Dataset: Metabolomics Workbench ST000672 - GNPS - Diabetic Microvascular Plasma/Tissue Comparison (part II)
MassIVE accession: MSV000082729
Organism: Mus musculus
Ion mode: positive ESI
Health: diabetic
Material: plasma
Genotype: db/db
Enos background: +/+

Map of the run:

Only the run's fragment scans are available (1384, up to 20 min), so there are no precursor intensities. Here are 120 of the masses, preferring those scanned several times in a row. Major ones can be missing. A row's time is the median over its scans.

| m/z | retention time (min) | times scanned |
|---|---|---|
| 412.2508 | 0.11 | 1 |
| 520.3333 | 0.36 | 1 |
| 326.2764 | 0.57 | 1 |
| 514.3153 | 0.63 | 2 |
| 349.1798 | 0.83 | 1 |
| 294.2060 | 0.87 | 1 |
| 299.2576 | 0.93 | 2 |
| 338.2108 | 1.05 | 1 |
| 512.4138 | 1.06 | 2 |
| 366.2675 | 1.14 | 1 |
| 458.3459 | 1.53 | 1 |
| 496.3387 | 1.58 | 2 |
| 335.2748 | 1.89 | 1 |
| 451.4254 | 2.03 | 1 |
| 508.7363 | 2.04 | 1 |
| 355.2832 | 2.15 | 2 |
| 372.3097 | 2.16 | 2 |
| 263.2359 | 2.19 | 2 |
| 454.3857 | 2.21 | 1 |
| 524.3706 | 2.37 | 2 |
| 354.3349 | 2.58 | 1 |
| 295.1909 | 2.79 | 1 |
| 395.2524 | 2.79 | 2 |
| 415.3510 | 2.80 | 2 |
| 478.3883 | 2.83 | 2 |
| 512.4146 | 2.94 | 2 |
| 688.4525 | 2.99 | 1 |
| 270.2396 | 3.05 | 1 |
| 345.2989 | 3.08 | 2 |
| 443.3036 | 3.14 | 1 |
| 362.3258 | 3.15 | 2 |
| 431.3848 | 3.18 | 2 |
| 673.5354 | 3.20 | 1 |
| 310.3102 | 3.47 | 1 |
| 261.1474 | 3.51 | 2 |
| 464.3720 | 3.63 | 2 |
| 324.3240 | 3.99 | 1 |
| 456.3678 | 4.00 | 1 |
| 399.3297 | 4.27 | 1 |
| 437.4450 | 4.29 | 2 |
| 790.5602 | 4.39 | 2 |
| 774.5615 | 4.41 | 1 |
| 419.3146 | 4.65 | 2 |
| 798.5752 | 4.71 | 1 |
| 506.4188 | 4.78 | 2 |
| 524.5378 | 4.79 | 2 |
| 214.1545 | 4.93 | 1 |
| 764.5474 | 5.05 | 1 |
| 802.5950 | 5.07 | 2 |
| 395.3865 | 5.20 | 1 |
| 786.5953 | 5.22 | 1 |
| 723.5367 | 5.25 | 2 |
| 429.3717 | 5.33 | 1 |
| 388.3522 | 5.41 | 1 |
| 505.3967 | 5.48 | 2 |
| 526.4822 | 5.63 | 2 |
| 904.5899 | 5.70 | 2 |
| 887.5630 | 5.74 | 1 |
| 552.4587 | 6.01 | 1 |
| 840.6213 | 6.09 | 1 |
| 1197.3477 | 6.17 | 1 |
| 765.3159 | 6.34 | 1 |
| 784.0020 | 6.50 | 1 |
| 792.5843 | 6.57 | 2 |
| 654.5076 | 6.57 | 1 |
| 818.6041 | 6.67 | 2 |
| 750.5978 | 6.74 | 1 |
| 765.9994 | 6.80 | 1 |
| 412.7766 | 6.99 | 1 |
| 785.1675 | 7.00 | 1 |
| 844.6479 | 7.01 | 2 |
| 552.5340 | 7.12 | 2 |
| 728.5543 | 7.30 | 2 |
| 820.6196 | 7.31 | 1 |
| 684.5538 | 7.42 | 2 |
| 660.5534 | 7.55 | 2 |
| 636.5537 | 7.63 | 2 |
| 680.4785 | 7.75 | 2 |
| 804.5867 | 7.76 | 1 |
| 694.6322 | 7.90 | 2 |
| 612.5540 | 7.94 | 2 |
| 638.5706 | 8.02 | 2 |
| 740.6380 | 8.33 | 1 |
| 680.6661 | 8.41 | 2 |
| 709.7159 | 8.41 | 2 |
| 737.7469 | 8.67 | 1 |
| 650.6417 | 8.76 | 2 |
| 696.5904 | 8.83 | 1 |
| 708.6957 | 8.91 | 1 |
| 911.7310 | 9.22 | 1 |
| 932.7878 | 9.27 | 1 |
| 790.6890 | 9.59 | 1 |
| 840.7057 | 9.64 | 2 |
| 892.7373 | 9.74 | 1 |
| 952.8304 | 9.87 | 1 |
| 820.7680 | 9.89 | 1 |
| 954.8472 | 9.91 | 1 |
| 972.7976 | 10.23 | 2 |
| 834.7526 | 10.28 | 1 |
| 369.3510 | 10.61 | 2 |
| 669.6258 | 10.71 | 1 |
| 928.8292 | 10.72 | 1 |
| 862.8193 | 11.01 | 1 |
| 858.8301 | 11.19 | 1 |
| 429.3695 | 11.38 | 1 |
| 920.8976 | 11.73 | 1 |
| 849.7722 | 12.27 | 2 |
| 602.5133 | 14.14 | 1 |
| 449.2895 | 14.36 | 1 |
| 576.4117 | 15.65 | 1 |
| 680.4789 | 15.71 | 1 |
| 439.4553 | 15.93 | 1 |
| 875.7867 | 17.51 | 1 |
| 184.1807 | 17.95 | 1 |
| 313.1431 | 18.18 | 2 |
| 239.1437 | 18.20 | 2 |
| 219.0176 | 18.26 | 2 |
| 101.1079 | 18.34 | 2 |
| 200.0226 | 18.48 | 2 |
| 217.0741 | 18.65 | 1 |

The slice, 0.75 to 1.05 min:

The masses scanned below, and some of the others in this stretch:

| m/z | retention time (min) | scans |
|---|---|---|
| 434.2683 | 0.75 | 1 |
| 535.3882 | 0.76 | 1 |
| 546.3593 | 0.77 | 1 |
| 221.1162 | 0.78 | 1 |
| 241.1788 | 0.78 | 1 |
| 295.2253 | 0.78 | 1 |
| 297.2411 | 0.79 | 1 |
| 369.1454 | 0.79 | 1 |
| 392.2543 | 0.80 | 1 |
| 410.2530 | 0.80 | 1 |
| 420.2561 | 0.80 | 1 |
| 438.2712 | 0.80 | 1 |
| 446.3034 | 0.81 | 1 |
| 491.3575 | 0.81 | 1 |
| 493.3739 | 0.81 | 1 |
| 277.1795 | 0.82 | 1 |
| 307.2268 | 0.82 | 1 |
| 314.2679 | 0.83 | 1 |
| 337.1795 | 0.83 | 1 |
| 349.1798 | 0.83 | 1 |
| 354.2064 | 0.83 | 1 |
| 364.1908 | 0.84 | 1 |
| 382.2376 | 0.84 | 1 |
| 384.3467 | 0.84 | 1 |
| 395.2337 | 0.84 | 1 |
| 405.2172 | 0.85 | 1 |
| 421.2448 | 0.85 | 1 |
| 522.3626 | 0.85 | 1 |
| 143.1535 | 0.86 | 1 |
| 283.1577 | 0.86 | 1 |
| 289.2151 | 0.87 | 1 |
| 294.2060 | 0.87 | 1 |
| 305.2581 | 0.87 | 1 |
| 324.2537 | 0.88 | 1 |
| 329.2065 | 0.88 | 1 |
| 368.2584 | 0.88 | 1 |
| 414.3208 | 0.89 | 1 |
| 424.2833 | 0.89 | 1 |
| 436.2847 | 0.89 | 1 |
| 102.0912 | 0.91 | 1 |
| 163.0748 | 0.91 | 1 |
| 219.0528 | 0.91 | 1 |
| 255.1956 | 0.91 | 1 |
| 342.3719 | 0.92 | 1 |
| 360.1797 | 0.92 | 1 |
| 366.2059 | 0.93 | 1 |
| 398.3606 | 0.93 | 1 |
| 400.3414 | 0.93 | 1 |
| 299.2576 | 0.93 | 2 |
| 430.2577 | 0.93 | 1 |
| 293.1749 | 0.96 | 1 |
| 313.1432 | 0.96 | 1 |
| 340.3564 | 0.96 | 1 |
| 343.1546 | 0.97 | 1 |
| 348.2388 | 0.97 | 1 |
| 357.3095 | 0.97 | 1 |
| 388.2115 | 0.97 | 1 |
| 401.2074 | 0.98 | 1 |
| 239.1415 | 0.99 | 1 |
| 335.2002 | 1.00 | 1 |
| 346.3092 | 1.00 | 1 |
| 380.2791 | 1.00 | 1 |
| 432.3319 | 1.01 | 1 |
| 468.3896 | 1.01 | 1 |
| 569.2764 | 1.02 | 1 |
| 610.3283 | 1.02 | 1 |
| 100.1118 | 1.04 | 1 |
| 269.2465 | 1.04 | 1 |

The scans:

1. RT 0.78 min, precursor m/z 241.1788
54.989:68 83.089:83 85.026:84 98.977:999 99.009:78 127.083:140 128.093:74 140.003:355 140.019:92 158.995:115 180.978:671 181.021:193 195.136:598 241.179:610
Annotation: Tentative composition C14H25O3+. Some main peaks are unassigned, so the spectrum may be mixed.

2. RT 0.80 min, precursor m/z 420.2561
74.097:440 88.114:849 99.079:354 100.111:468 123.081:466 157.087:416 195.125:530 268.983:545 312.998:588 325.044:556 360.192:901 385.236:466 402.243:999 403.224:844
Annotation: Tentative composition C21H34N5O4+. Another ion of the same compound would help confirm this.

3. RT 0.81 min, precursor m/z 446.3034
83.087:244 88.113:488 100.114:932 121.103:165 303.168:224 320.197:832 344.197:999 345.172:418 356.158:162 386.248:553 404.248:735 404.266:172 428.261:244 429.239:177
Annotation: Small ions: 88.113 C5H14N+, 83.087 C6H11+.

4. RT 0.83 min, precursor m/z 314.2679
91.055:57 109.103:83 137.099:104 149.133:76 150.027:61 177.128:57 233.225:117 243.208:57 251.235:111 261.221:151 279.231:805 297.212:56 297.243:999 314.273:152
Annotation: C18H36NO3+; most likely C18H32O3 as [M+NH4]+. No structure assigned. Confidence 0.87.
Annotated peaks: 91.055 = C7H7+ | 149.133 = C11H17+ | 233.225 = C17H29+ | 261.221 = C18H29O+ (loss of 2 H2O + NH3) | 279.231 = C18H31O2+ (loss of H2O + NH3) | 297.243 = C18H33O3+ (loss of NH3) | 314.273 = C18H36NO3+ (precursor)

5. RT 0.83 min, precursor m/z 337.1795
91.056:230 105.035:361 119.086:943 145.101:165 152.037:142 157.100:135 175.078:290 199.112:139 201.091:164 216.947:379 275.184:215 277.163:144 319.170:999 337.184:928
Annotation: Precursor loses H2O to 319.170. Small ions: 145.101 C11H13+, 119.086 C9H11+.

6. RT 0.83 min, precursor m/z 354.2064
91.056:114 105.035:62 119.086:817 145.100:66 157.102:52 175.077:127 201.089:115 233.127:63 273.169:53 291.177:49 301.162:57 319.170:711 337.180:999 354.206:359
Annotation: C22H28NO3+; most likely C22H24O3 as [M+NH4]+. No structure assigned. Confidence 0.85.
Annotated peaks: 119.086 = C9H11+ | 145.100 = C11H13+ | 157.102 = C12H13+ | 175.077 = C11H11O2+ | 319.170 = C22H23O2+ (loss of H2O + NH3) | 337.180 = C22H25O3+ (loss of NH3) | 354.206 = C22H28NO3+ (precursor)

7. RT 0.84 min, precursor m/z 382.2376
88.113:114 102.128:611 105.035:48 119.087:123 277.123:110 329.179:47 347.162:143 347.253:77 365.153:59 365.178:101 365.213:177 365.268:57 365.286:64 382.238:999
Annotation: Tentative composition C24H32NO3+. Confidence 0.66.
Possible structures for C24H28O3 [M+NH4]+ (probability): 22% Spirorenone, CC12C=CC(=O)C=C1C1CC1C1C2CCC2(C)C1C1CC1C21CCC(=O)O1 | 78% other
Annotated peaks: 88.113 = C5H14N+ | 102.128 = C6H16N+ | 365.213 = C24H29O3+ (loss of NH3) | 382.238 = C24H32NO3+ (precursor)

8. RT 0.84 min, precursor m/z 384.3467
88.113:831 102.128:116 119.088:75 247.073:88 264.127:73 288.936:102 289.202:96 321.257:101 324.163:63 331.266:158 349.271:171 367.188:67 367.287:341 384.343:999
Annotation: Small ions: 102.128 C6H16N+, 88.113 C5H14N+.

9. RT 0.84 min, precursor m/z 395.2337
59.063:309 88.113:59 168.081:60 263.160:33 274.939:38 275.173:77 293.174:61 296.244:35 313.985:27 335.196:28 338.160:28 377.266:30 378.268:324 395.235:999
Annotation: Tentative composition C24H31N2O3+. Another ion of the same compound would help confirm this.

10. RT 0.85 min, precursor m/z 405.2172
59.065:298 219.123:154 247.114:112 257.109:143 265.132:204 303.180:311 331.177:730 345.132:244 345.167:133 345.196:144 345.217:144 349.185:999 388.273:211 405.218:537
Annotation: Ion formula C25H29N2O3+; adduct and structure open. Another ion of the same compound would help confirm this.

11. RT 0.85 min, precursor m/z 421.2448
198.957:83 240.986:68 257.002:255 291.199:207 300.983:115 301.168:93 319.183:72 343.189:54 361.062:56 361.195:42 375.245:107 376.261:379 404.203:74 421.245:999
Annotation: Tentative composition C21H33N4O5+. Another ion of the same compound would help confirm this.

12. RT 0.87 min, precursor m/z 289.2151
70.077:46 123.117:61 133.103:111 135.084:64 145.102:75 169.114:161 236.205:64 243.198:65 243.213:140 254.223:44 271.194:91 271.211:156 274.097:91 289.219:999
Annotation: Small ions: 145.102 C11H13+, 123.117 C9H15+.

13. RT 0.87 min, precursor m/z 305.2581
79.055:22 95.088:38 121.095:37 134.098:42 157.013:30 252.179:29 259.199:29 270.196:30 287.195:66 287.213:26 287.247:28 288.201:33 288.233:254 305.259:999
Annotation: C19H33N2O+; most likely C19H32N2O as [M+H]+. No structure assigned.

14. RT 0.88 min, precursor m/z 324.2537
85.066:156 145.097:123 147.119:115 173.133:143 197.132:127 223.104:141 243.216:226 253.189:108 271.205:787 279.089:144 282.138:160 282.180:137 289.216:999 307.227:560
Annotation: Precursor loses NH3 to 307.227, H2O + NH3 to 289.216. Ranked ion formulas (unconfirmed): C19H34NO3+, score 0.75. Under C19H34NO3+: assigned product ions: 307.227 C19H31O3+, 289.216 C19H29O2+, 271.205 C19H27O+, 173.133 C13H17+. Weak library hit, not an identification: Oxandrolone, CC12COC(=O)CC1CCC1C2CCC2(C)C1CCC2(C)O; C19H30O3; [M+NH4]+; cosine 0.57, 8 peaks.

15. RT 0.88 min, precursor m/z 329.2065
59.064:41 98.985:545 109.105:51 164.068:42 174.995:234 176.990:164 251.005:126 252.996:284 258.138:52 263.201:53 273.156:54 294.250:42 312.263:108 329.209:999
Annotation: Ion formula C19H30NaO3+; adduct and structure open. Another ion of the same compound would help confirm this.

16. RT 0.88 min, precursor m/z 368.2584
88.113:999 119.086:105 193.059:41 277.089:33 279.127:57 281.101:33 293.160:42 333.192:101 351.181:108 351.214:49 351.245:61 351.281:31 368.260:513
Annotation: Small ions: 119.086 C9H11+, 88.113 C5H14N+. Ranked ion formulas (unconfirmed): C24H34NO2+, score 0.21.

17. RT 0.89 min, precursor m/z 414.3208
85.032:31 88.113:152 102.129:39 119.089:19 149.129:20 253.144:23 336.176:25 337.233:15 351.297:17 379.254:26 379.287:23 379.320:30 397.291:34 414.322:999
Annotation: Tentative composition C23H44NO5+.

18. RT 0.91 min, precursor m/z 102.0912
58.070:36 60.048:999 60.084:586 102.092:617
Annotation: Tentative composition C5H12NO+.

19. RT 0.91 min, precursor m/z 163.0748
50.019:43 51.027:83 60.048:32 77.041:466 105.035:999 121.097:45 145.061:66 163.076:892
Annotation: Tentative composition C10H11O2+. Possibly formed in the source. Some main peaks are unassigned, so the spectrum may be mixed.

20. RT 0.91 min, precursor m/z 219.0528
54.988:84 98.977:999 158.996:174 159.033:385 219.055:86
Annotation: Likely metal adduct ion. Confidence 0.60.

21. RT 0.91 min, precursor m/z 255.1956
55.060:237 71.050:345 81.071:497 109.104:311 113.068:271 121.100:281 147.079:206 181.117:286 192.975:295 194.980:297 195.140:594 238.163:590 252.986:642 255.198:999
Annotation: Small ions: 81.071 C6H9+, 71.050 C4H7O+.

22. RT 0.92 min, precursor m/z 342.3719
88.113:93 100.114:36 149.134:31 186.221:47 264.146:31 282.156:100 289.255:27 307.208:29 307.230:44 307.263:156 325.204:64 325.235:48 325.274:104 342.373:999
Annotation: Small ions: 88.113 C5H14N+.

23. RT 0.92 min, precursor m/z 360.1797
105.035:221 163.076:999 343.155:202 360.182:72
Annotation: [M+NH4]+ of C20H22O5; a weak lead is Di(propylene glycol) dibenzoate, CC(COCC(C)OC(=O)c1ccccc1)OC(=O)c1ccccc1 or something close to it. Confidence 0.58.
Possible structures for C20H22O5 [M+NH4]+ (probability): 40% Di(propylene glycol) dibenzoate, CC(COCC(C)OC(=O)c1ccccc1)OC(=O)c1ccccc1 | 8% 3-(3-benzoyloxypropoxy)propyl benzoate, O=C(OCCCOCCCOC(=O)c1ccccc1)c1ccccc1 | 4% 2-(2-benzoyloxypropoxy)propyl benzoate, CC(COC(=O)c1ccccc1)OCC(C)OC(=O)c1ccccc1 | 3% 2-(1-benzoyloxypropan-2-yloxy)propyl benzoate, CC(COC(=O)c1ccccc1)OC(C)COC(=O)c1ccccc1 | 45% other
Annotated peaks: 163.076 = C10H11O2+ | 343.155 = C20H23O5+ (loss of NH3) | 360.182 = C20H26NO5+ (precursor)

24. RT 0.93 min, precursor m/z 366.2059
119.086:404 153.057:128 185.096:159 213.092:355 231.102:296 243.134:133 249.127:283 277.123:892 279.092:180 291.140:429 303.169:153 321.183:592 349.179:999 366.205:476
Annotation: Precursor loses NH3 to 349.179. Small ions: 119.086 C9H11+. Ranked ion formulas (unconfirmed): C15H32N3O5S+, score 0.10.

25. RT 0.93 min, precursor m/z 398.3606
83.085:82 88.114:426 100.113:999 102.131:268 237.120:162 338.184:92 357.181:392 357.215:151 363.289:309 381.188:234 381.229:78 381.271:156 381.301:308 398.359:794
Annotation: Tentative composition C24H48NO3+.

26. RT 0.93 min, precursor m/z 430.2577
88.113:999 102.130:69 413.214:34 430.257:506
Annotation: Small ions: 88.113 C5H14N+. Ranked ion formulas (unconfirmed): C25H36NO5+, score 0.32.

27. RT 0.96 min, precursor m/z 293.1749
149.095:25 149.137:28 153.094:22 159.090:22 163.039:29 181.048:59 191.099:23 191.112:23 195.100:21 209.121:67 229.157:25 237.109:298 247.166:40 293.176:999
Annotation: Tentative composition C17H25O4+. This scan alone may not settle the call.

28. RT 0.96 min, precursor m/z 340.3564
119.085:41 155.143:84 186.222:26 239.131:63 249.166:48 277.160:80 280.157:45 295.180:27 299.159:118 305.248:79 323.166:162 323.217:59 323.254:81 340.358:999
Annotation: No annotation.

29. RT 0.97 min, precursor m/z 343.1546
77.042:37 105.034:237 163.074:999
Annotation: Appears at about the same time as scan 23, and the two masses fit one molecule, C20H22O5, as [M+NH4]+ there and [M+H]+ here. [M+H]+ of C20H22O5; best candidate, uncertain: Di(propylene glycol) dibenzoate, CC(COCC(C)OC(=O)c1ccccc1)OC(=O)c1ccccc1. Confidence 0.69. Class: Benzene and substituted derivatives.
Possible structures for C20H22O5 [M+H]+ (probability): 69% Di(propylene glycol) dibenzoate, CC(COCC(C)OC(=O)c1ccccc1)OC(=O)c1ccccc1 | 9% 2-(2-benzoyloxypropoxy)propyl benzoate, CC(COC(=O)c1ccccc1)OCC(C)OC(=O)c1ccccc1 | 8% 3-(3-benzoyloxypropoxy)propyl benzoate, O=C(OCCCOCCCOC(=O)c1ccccc1)c1ccccc1 | 8% 2-(1-benzoyloxypropan-2-yloxy)propyl benzoate, CC(COC(=O)c1ccccc1)OC(C)COC(=O)c1ccccc1 | 6% other
Annotated peaks: 105.034 = C7H5O+ | 163.074 = C10H11O2+

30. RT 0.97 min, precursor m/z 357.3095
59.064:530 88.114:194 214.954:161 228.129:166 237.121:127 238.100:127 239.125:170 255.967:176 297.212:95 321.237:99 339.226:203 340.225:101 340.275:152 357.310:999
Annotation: Tentative composition C20H41N2O3+. Another ion of the same compound would help confirm this.

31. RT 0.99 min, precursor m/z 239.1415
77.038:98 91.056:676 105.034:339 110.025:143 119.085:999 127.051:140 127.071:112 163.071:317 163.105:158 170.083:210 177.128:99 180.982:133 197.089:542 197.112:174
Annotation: Small ions: 119.085 C9H11+.

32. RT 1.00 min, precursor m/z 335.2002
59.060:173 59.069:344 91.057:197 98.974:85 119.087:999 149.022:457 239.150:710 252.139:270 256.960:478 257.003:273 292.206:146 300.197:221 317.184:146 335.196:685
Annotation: Tentative composition C18H32NaO2S+. Another ion of the same compound would help confirm this.

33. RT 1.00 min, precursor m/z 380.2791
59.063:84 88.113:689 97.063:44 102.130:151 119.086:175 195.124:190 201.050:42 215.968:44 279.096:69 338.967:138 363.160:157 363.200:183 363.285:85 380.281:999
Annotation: Tentative composition C22H38NO4+.

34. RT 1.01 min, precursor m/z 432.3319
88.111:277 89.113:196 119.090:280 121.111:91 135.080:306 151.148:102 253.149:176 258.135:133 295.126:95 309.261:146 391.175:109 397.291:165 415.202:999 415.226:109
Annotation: Small ions: 151.148 C11H19+.

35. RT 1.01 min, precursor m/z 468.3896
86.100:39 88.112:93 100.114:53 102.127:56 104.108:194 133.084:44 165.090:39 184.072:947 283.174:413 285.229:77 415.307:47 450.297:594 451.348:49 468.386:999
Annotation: Small ions: 104.108 C5H14NO+, 102.127 C6H16N+, 88.112 C5H14N+. Often a marker: 104.108 (choline); isomers are possible.

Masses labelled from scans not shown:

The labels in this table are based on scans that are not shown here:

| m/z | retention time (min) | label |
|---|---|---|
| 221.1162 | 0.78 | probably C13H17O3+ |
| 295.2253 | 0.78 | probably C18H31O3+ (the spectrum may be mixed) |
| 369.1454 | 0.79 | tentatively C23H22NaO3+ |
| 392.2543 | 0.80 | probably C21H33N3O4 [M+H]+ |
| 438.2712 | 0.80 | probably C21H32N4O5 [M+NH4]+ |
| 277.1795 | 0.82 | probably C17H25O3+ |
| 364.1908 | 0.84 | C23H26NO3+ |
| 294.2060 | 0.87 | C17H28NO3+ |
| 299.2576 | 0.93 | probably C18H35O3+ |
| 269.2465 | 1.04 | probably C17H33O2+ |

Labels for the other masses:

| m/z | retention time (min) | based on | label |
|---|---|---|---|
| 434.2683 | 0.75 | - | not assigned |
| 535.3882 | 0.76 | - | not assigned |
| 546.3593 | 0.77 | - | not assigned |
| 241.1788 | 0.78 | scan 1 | tentatively C14H25O3+ (the spectrum may be mixed) |
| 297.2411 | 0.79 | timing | probably [M+H]+ of the molecule that gives 314.2679 (C18H32O3) |
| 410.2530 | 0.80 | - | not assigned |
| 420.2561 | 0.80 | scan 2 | tentatively C21H34N5O4+ |
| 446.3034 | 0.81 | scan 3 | not assigned |
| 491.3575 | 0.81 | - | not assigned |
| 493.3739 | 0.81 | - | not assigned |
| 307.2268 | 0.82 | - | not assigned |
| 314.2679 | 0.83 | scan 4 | probably C18H32O3 [M+NH4]+ |
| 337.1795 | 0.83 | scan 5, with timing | probably [M+H]+ of the molecule that gives 354.2064 (C22H24O3) |
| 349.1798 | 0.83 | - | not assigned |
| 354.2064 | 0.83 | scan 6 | probably C22H24O3 [M+NH4]+ |
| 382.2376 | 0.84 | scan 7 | tentatively C24H32NO3+ |
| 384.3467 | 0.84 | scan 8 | not assigned |
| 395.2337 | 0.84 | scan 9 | tentatively C24H31N2O3+ |
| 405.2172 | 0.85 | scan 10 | probably C25H29N2O3+ |
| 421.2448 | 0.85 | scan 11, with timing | probably [M+H]+ of the molecule that gives 438.2712 (C21H32N4O5) |
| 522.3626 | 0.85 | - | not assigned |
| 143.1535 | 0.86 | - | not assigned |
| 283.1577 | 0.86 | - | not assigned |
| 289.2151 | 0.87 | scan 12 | not assigned |
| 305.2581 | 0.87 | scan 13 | probably C19H32N2O [M+H]+ |
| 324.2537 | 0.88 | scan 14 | not assigned |
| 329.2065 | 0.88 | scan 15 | probably C19H30NaO3+ |
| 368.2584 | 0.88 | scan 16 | not assigned |
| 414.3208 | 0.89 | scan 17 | tentatively C23H44NO5+ |
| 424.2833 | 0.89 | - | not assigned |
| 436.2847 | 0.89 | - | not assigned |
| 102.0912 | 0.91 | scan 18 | tentatively C5H12NO+ |
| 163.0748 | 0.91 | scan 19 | tentatively C10H11O2+ (the spectrum may be mixed) |
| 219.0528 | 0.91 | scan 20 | probably a metal adduct ion |
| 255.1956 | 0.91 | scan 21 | not assigned |
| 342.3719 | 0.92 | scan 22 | not assigned |
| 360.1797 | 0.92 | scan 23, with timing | probably [M+NH4]+ of the molecule that gives 343.1546 (tentatively Di(propylene glycol) dibenzoate), usually a lab contaminant |
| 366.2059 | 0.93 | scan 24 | not assigned |
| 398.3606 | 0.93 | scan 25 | tentatively C24H48NO3+ |
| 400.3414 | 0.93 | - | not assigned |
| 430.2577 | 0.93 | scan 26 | not assigned |
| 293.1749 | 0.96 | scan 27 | tentatively C17H25O4+ |
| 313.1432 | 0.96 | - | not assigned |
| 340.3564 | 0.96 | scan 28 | not assigned |
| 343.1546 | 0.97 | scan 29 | tentatively Di(propylene glycol) dibenzoate, C20H22O5 [M+H]+, usually a lab contaminant |
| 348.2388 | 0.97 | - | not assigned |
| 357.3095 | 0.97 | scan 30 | tentatively C20H41N2O3+ |
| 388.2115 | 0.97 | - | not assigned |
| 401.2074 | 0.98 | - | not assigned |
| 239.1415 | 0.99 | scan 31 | not assigned |
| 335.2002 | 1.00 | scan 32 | tentatively C18H32NaO2S+ |
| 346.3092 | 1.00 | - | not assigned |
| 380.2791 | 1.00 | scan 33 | tentatively C22H38NO4+ |
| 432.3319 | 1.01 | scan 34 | not assigned |
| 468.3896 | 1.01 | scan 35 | not assigned |
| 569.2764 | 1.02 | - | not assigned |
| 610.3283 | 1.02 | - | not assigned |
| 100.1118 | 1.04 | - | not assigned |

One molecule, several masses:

- At 0.80 min, 2 masses probably come from one molecule, C21H32N4O5: 438.2712 [M+NH4]+ and 421.2448 [M+H]+.
- At 0.83 min, 2 masses probably come from one molecule, C18H32O3: 314.2679 [M+NH4]+ and 297.2411 [M+H]+.
- At 0.83 min, 2 masses probably come from one molecule, C22H24O3: 354.2064 [M+NH4]+ and 337.1795 [M+H]+.
- At 0.97 min, 2 masses probably come from one molecule, tentatively Di(propylene glycol) dibenzoate (C20H22O5), usually a lab contaminant: 343.1546 [M+H]+ and 360.1797 [M+NH4]+.